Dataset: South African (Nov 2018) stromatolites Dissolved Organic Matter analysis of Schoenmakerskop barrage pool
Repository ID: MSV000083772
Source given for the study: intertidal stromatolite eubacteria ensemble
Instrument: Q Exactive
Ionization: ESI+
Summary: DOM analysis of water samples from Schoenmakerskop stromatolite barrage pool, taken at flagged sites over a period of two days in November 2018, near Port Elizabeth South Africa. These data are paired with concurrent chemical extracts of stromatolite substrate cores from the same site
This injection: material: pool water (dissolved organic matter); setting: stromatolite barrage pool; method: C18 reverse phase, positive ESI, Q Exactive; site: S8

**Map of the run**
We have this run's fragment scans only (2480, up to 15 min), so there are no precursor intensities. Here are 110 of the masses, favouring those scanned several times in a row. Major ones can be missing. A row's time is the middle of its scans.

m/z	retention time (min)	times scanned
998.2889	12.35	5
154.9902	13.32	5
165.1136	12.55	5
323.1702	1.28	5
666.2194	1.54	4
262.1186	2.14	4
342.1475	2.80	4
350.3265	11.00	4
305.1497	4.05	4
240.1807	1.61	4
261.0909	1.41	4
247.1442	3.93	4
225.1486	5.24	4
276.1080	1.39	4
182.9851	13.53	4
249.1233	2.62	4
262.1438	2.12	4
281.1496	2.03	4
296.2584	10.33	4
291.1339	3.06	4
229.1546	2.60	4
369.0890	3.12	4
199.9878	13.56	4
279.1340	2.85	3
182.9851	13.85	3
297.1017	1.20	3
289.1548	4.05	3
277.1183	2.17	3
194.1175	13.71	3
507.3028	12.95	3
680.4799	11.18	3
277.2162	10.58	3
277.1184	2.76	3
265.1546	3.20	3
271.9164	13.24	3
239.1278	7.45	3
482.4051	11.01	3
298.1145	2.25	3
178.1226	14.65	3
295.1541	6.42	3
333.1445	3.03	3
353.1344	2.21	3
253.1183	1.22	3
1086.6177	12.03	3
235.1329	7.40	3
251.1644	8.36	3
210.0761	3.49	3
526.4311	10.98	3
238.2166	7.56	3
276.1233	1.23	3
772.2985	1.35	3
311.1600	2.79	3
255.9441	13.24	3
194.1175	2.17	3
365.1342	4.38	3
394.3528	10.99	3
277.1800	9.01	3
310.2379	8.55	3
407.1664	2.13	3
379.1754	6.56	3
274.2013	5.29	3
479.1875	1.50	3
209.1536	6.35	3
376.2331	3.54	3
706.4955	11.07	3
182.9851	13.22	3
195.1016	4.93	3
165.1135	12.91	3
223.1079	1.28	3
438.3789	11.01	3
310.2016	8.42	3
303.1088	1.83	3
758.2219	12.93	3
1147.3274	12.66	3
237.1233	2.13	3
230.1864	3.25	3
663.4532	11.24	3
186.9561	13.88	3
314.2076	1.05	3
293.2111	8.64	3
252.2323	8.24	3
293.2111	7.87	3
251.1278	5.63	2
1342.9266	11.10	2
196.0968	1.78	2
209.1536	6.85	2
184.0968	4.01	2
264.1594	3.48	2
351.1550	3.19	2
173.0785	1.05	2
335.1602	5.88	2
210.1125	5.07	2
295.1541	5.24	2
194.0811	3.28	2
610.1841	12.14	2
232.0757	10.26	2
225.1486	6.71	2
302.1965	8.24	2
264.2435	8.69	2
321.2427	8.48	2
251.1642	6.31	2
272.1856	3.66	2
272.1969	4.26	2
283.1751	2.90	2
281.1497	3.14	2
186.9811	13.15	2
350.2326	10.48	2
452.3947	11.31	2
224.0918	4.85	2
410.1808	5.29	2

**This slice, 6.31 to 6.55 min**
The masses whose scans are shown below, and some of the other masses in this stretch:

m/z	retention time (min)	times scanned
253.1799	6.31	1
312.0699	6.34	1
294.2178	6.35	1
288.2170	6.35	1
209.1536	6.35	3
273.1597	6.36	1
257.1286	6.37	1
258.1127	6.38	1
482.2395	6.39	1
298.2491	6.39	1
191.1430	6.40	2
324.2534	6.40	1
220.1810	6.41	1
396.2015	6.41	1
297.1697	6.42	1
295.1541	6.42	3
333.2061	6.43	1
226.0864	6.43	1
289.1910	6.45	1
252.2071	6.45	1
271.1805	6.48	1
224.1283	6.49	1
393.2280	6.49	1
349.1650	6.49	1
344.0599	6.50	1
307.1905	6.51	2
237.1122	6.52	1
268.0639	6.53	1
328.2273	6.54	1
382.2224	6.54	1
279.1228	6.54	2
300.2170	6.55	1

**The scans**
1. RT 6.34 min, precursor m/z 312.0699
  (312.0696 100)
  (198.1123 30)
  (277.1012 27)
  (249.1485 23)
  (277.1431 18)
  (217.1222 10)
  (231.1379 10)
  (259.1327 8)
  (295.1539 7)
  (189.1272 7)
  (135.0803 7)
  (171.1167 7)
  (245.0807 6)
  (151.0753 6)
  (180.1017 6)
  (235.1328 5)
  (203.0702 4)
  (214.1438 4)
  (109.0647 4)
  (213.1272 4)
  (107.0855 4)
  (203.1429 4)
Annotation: Tentative composition C17H12ClFN3+.

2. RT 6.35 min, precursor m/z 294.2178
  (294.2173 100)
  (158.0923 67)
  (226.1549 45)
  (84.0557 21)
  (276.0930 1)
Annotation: C16H28N3O2+ fits the precursor's mass; [M+H]+ of C16H27N3O2. Structure not assigned.
Peak assignments:
m/z 294.2173 C16H28N3O2+ (precursor)
m/z 226.1549 C11H20N3O2+ (loss of C5H8)
m/z 158.0923 C6H12N3O2+
m/z 84.0557 C3H6N3+

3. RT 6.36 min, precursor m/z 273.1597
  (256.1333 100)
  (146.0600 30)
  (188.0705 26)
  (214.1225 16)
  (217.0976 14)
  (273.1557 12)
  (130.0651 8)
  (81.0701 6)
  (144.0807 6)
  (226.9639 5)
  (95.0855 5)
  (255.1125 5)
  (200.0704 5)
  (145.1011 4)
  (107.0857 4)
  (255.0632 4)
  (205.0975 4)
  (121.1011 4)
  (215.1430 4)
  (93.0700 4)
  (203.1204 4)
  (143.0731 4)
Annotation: Ion C16H21N2O2+, likely [M+H]+ of C16H20N2O2; structure open. (p = 0.93). Likely class: Indoles and derivatives.
Structure candidates for C16H20N2O2 [M+H]+, most likely first:
CC(C)=CCc1cccc2[nH]cc(CC(N)C(=O)O)c12 19%
R-n-dmat, C=CC(C)(C)n1cc(CC(N)C(=O)O)c2ccccc21 12%
2-amino-3-[1-(3-methylbut-2-enyl)indol-3-yl]propanoic acid, CC(C)=CCn1cc(CC(N)C(=O)O)c2ccccc21 4%
7-(3-methylbut-2-enyl)-tryptophan, CC(C)=CCc1cccc2c(CC(N)C(=O)O)c[nH]c12 4%
CC(C)=CCc1ccc2c(CC(N)C(=O)O)c[nH]c2c1 4%
none of these 57%
Peak assignments:
m/z 256.1333 C16H18NO2+ (loss of NH3)
m/z 217.0976 C12H13N2O2+ (loss of C4H8)
m/z 215.1430 C15H19O+ (loss of CH2N2O)
m/z 214.1225 C14H16NO+ (loss of C2H5NO)
m/z 205.0975 C11H13N2O2+ (loss of C5H8)
m/z 200.0704 C12H10NO2+ (loss of C4H11N)
m/z 188.0705 C11H10NO2+ (loss of C5H11N)
m/z 146.0600 C9H8NO+
m/z 145.1011 C11H13+
m/z 144.0807 C10H10N+
m/z 130.0651 C9H8N+
m/z 107.0857 C8H11+
m/z 95.0855 C7H11+
m/z 81.0701 C6H9+

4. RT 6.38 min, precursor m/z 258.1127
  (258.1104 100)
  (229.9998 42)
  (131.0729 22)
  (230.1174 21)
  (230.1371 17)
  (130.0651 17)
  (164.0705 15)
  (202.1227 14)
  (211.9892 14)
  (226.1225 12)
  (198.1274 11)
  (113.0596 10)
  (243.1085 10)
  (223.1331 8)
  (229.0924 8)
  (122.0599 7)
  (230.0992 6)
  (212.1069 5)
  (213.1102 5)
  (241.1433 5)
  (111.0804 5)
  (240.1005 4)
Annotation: Mass differences fit CO to 230.1174, CH2O2 to 212.1069. Low-mass fragments fit 130.0651 C9H8N+, 122.0599 C7H8NO+, 113.0596 C6H9O2+, 111.0804 C7H11O+. Commonly read as 130.0651 (indole methylene), though other structures fit.

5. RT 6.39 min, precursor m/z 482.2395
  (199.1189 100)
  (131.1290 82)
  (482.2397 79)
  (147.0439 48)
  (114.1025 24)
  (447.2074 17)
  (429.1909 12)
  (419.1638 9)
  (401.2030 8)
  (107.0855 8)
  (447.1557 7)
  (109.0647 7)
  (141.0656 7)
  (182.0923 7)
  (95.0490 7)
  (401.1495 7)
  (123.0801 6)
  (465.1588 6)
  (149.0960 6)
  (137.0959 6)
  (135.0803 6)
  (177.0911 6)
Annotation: Ion formula C24H36NO9+; adduct and structure open. A better scan would help confirm this.

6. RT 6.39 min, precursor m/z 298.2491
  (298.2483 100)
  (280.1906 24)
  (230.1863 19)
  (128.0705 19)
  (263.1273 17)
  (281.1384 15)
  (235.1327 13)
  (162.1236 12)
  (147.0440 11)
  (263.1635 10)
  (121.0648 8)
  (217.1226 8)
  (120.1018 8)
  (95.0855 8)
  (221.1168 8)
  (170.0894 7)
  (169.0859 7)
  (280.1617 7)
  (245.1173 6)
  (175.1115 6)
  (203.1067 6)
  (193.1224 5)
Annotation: Mass differences fit C5H8 to 230.1863. Low-mass fragments fit 162.1236 C6H16N3O2+, 128.0705 C6H10NO2+, 120.1018 C5H14NO2+, 95.0855 C7H11+.

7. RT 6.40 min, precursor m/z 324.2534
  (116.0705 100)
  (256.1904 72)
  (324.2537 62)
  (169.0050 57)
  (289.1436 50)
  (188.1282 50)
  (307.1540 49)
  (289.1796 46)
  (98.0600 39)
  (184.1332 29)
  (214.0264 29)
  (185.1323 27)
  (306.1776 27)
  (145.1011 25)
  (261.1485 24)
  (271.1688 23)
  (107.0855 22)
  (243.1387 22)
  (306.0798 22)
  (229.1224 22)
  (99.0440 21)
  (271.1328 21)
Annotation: Tentative composition C19H34NO3+. This ion alone may not settle the call. (p = 0.89).
Peak assignments:
m/z 324.2537 C19H34NO3+ (precursor)
m/z 256.1904 C14H26NO3+ (loss of C5H8)
m/z 188.1282 C9H18NO3+
m/z 184.1332 C10H18NO2+
m/z 145.1011 C11H13+
m/z 116.0705 C5H10NO2+
m/z 107.0855 C8H11+
m/z 99.0440 C5H7O2+
m/z 98.0600 C5H8NO+

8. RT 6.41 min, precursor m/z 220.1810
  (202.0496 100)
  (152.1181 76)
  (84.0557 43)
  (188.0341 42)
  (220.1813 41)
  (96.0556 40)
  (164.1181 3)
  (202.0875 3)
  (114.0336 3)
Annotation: Mass differences fit C5H8 to 152.1181. Low-mass fragments fit 152.1181 C8H14N3+, 96.0556 C4H6N3+, 84.0557 C3H6N3+.

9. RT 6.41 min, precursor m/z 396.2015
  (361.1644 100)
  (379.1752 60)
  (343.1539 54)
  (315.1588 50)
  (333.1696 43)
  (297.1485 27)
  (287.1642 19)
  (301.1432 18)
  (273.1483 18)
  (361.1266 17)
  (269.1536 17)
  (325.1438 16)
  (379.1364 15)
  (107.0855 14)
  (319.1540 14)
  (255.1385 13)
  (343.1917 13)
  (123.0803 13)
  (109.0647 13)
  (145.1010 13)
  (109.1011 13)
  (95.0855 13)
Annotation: Ion C20H30NO7+, likely [M+NH4]+ of C20H26O7; structure open. (p = 0.95).
Peak assignments:
m/z 379.1752 C20H27O7+ (loss of NH3)
m/z 361.1644 C20H25O6+ (loss of H2O + NH3)
m/z 343.1539 C20H23O5+ (loss of 2 H2O + NH3)
m/z 333.1696 C19H25O5+ (loss of CH5NO2)
m/z 325.1438 C20H21O4+
m/z 319.1540 C18H23O5+ (loss of C2H7NO2)
m/z 315.1588 C19H23O4+
m/z 301.1432 C18H21O4+
m/z 297.1485 C19H21O3+
m/z 287.1642 C18H23O3+
m/z 273.1483 C17H21O3+
m/z 269.1536 C18H21O2+
m/z 255.1385 C17H19O2+
m/z 145.1010 C11H13+
m/z 123.0803 C8H11O+
m/z 109.1011 C8H13+
m/z 109.0647 C7H9O+
m/z 107.0855 C8H11+
m/z 95.0855 C7H11+

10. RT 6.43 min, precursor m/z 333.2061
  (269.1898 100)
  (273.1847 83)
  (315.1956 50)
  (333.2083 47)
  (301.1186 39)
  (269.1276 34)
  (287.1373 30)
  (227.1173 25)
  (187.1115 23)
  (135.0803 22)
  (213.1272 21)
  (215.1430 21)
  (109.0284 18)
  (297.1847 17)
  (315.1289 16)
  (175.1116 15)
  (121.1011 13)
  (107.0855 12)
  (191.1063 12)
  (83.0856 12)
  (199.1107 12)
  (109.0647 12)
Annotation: Ion formula C20H29O4+; adduct and structure open. (p = 0.99).
Peak assignments:
m/z 333.2083 C20H29O4+ (precursor)
m/z 315.1956 C20H27O3+ (loss of H2O)
m/z 297.1847 C20H25O2+ (loss of 2 H2O)
m/z 273.1847 C18H25O2+ (loss of C2H4O2)
m/z 269.1898 C19H25O+ (loss of CH2O2 + H2O)
m/z 215.1430 C15H19O+
m/z 213.1272 C15H17O+
m/z 199.1107 C14H15O+
m/z 191.1063 C12H15O2+
m/z 187.1115 C13H15O+
m/z 175.1116 C12H15O+
m/z 135.0803 C9H11O+
m/z 109.0647 C7H9O+
m/z 109.0284 C6H5O2+
m/z 107.0855 C8H11+
m/z 83.0856 C6H11+

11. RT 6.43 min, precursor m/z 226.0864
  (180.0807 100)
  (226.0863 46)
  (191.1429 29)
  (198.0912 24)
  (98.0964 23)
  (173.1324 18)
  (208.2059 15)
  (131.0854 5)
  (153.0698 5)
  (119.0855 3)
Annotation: Ion C14H12NO2+, likely [M+H]+ of C14H11NO2; structure open. (p = 0.91).
Structure candidates for C14H11NO2 [M+H]+, most likely first:
6-[(E)-2-phenylethenyl]pyridine-2-carboxylic acid, O=C(O)c1cccc(C=Cc2ccccc2)n1 43%
5-[(E)-2-phenylethenyl]pyridine-2-carboxylic acid, O=C(O)c1ccc(C=Cc2ccccc2)cn1 5%
none of these 52%
Peak assignments:
m/z 226.0863 C14H12NO2+ (precursor)
m/z 198.0912 C13H12NO+ (loss of CO)
m/z 180.0807 C13H10N+ (loss of CH2O2)
m/z 153.0698 C12H9+ (loss of C2H3NO2)

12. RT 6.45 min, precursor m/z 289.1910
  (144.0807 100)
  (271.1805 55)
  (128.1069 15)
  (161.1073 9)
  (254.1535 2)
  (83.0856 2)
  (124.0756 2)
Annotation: Ion C17H25N2O2+, likely [M+H]+ of C17H24N2O2; structure open. (p = 0.98). Likely class: Indoles and derivatives.
Peak assignments:
m/z 271.1805 C17H23N2O+ (loss of H2O)
m/z 161.1073 C10H13N2+
m/z 144.0807 C10H10N+
m/z 128.1069 C7H14NO+

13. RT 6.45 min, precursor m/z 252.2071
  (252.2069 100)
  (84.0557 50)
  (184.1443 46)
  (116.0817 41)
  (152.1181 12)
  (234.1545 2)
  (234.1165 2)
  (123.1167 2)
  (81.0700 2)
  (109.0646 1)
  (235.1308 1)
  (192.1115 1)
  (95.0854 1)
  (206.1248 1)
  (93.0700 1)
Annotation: Mass differences fit C5H8 to 184.1443. Tentative formulas, best first: C14H26N3O+ 0.51. The first would be C14H25N3O as [M+H]+. If C14H26N3O+: fragment formulas: 184.1443 C9H18N3O+, 152.1181 C8H14N3+, 123.1167 C9H15+, 116.0817 C4H10N3O+, 84.0557 C3H6N3+.

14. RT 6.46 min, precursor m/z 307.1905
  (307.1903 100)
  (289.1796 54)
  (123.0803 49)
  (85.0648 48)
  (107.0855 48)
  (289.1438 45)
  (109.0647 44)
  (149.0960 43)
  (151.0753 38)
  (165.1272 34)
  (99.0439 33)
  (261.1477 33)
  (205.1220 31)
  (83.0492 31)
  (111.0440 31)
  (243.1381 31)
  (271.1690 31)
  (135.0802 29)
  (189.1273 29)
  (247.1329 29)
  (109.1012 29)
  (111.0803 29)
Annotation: Ion formula C18H27O4+; adduct and structure open. (p = 0.97).
Peak assignments:
m/z 307.1903 C18H27O4+ (precursor)
m/z 289.1796 C18H25O3+ (loss of H2O)
m/z 271.1690 C18H23O2+ (loss of 2 H2O)
m/z 261.1477 C16H21O3+ (loss of C2H6O)
m/z 247.1329 C15H19O3+ (loss of C3H8O)
m/z 243.1381 C16H19O2+
m/z 205.1220 C13H17O2+
m/z 189.1273 C13H17O+
m/z 165.1272 C11H17O+
m/z 151.0753 C9H11O2+
m/z 149.0960 C10H13O+
m/z 135.0802 C9H11O+
m/z 123.0803 C8H11O+
m/z 111.0803 C7H11O+
m/z 111.0440 C6H7O2+
m/z 109.1012 C8H13+
m/z 109.0647 C7H9O+
m/z 107.0855 C8H11+
m/z 99.0439 C5H7O2+
m/z 85.0648 C5H9O+
m/z 83.0492 C5H7O+

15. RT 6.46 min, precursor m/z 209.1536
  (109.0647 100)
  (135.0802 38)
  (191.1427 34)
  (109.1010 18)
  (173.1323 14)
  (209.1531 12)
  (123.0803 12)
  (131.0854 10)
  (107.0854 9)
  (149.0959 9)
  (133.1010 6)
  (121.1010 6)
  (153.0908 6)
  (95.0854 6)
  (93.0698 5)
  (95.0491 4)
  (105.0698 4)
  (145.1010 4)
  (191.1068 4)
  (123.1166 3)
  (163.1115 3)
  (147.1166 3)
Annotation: Ion C13H21O2+, likely [M+H]+ of C13H20O2; structure open. (p = 0.84).
Peak assignments:
m/z 209.1531 C13H21O2+ (precursor)
m/z 191.1427 C13H19O+ (loss of H2O)
m/z 173.1323 C13H17+ (loss of 2 H2O)
m/z 153.0908 C9H13O2+ (loss of C4H8)
m/z 149.0959 C10H13O+ (loss of C3H8O)
m/z 135.0802 C9H11O+ (loss of C4H10O)
m/z 131.0854 C10H11+
m/z 123.0803 C8H11O+ (loss of C5H10O)
m/z 109.1010 C8H13+
m/z 109.0647 C7H9O+
m/z 107.0854 C8H11+
m/z 95.0854 C7H11+
m/z 95.0491 C6H7O+
m/z 93.0698 C7H9+

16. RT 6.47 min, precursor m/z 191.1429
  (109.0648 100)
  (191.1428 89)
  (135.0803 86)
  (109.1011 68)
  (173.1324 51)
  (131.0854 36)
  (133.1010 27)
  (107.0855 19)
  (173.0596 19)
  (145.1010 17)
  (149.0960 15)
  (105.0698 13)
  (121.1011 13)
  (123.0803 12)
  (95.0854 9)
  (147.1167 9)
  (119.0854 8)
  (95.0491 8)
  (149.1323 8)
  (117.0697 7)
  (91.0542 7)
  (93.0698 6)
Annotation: Elutes with scan 15, and the two masses fit one molecule, C13H20O2, as [M+H]+ there and [M+H-H2O]+ here. So this ion is probably C13H19O+.
Peak assignments:
m/z 191.1428 C13H19O+ (precursor)
m/z 173.1324 C13H17+ (loss of H2O)
m/z 149.1323 C11H17+ (loss of C2H2O)
m/z 149.0960 C10H13O+ (loss of C3H6)
m/z 147.1167 C11H15+ (loss of C2H4O)
m/z 145.1010 C11H13+ (loss of C2H6O)
m/z 135.0803 C9H11O+ (loss of C4H8)
m/z 131.0854 C10H11+ (loss of C3H8O)
m/z 123.0803 C8H11O+ (loss of C5H8)
m/z 119.0854 C9H11+ (loss of C4H8O)
m/z 117.0697 C9H9+ (loss of C4H10O)
m/z 109.1011 C8H13+ (loss of C5H6O)
m/z 109.0648 C7H9O+ (loss of C6H10)
m/z 107.0855 C8H11+ (loss of C5H8O)
m/z 105.0698 C8H9+ (loss of C5H10O)
m/z 95.0854 C7H11+ (loss of C6H8O)
m/z 95.0491 C6H7O+ (loss of C7H12)
m/z 93.0698 C7H9+ (loss of C6H10O)
m/z 91.0542 C7H7+

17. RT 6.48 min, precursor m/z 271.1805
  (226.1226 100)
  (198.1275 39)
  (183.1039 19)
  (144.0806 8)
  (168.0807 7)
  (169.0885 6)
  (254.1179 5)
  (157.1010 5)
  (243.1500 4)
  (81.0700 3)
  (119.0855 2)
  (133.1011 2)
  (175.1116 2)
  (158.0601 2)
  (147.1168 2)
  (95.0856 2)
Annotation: Ion C17H23N2O+, likely [M+H]+ of C17H22N2O; structure open. (p = 0.85).
Peak assignments:
m/z 226.1226 C15H16NO+ (loss of C2H7N)
m/z 198.1275 C14H16N+ (loss of C3H7NO)
m/z 183.1039 C13H13N+•
m/z 168.0807 C12H10N+
m/z 157.1010 C12H13+
m/z 144.0806 C10H10N+

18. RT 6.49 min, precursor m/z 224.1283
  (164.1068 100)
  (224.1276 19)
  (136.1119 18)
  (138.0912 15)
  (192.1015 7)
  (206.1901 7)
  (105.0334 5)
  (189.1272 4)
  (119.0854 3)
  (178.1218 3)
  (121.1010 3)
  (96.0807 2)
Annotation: Ion formula C12H18NO3+; adduct and structure open. (p = 1.00).
Peak assignments:
m/z 224.1276 C12H18NO3+ (precursor)
m/z 192.1015 C11H14NO2+ (loss of CH4O)
m/z 164.1068 C10H14NO+ (loss of C2H4O2)
m/z 138.0912 C8H12NO+ (loss of C4H6O2)
m/z 136.1119 C9H14N+ (loss of C3H4O3)
m/z 105.0334 C7H5O+

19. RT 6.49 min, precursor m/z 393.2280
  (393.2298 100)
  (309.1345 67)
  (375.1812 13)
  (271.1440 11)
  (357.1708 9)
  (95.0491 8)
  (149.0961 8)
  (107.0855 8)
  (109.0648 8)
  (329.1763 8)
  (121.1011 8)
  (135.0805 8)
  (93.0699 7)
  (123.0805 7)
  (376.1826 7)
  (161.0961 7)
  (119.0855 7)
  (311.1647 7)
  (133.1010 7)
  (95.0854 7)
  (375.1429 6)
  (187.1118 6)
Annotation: Low-mass fragments fit 149.0961 C10H13O+, 135.0805 C9H11O+, 123.0805 C8H11O+, 119.0855 C9H11+, 109.0648 C7H9O+, 107.0855 C8H11+, 95.0854 C7H11+, 95.0491 C6H7O+, 93.0699 C7H9+.

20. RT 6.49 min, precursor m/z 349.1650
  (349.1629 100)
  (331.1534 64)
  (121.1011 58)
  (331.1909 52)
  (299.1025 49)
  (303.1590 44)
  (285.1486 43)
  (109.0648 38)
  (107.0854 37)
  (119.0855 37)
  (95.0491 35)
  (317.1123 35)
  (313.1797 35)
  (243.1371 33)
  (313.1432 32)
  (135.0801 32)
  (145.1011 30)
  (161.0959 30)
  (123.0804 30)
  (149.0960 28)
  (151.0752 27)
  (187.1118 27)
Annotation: Ion formula C19H25O6+; adduct and structure open. (p = 0.96).
Peak assignments:
m/z 349.1629 C19H25O6+ (precursor)
m/z 331.1534 C19H23O5+ (loss of H2O)
m/z 313.1432 C19H21O4+ (loss of 2 H2O)
m/z 303.1590 C18H23O4+ (loss of CH2O2)
m/z 285.1486 C18H21O3+ (loss of CH2O2 + H2O)
m/z 243.1371 C16H19O2+
m/z 187.1118 C13H15O+
m/z 161.0959 C11H13O+
m/z 151.0752 C9H11O2+
m/z 149.0960 C10H13O+
m/z 145.1011 C11H13+
m/z 135.0801 C9H11O+
m/z 123.0804 C8H11O+
m/z 119.0855 C9H11+
m/z 109.0648 C7H9O+
m/z 107.0854 C8H11+
m/z 95.0491 C6H7O+

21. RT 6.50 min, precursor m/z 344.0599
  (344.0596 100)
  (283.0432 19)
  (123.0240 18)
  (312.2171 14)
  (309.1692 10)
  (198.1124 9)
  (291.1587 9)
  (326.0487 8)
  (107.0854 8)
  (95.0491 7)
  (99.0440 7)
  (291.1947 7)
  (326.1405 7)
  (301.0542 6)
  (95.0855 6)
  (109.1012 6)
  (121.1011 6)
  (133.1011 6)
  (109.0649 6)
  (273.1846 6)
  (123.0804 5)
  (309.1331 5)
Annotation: Mass differences fit H2O to 326.0487, HNCO to 301.0542. Low-mass fragments fit 123.0804 C8H11O+, 109.1012 C8H13+, 109.0649 C7H9O+, 107.0854 C8H11+, 99.0440 C5H7O2+, 95.0855 C7H11+, 95.0491 C6H7O+.

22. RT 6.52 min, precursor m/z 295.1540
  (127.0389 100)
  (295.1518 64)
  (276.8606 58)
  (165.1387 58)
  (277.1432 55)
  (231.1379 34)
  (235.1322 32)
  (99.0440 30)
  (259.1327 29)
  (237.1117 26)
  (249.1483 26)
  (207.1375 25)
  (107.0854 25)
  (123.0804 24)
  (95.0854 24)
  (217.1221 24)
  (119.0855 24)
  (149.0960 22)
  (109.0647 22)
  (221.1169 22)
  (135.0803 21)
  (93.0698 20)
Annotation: Mass differences fit H2O to 277.1432, 2 H2O to 259.1327, C2H4O2 to 235.1322, CH2O2 + H2O to 231.1379. Low-mass fragments fit 165.1387 C10H17N2+, 149.0960 C10H13O+, 135.0803 C9H11O+, 127.0389 C6H7O3+, 123.0804 C8H11O+, 119.0855 C9H11+, 109.0647 C7H9O+, 107.0854 C8H11+, 99.0440 C5H7O2+, 95.0854 C7H11+, 93.0698 C7H9+.

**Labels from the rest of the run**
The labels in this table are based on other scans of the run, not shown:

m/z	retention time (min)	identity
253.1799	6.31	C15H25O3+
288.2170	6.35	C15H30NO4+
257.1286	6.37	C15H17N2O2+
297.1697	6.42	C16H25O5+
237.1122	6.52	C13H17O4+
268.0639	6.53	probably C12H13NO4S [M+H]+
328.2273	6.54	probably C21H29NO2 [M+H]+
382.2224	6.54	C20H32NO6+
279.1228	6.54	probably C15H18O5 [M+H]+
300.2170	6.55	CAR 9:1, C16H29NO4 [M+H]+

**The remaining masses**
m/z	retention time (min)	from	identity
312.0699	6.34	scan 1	tentatively C17H12ClFN3+
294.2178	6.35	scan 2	probably C16H27N3O2 [M+H]+
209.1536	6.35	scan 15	probably C13H20O2 [M+H]+
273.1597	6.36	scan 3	probably C16H20N2O2 [M+H]+
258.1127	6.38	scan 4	unlabelled
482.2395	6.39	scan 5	probably C24H36NO9+
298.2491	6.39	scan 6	unlabelled
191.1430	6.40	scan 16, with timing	probably [M+H-H2O]+ of the molecule that gives 209.1536 (C13H20O2)
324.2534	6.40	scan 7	tentatively C19H34NO3+
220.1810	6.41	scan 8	unlabelled
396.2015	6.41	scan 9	probably C20H26O7 [M+NH4]+
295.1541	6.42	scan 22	unlabelled
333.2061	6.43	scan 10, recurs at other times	C20H29O4+ (perhaps background, or a peak's tail)
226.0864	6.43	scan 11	probably C14H11NO2 [M+H]+
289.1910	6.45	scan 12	probably C17H24N2O2 [M+H]+
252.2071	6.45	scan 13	unlabelled
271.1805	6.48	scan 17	probably C17H22N2O [M+H]+
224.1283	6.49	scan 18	C12H18NO3+
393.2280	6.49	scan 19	unlabelled
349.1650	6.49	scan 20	C19H25O6+
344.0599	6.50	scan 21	unlabelled
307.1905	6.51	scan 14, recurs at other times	C18H27O4+ (perhaps background, or a peak's tail)

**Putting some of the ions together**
- At 6.35 min, 2 masses probably come from one molecule, C13H20O2: 209.1536 [M+H]+ and 191.1430 [M+H-H2O]+.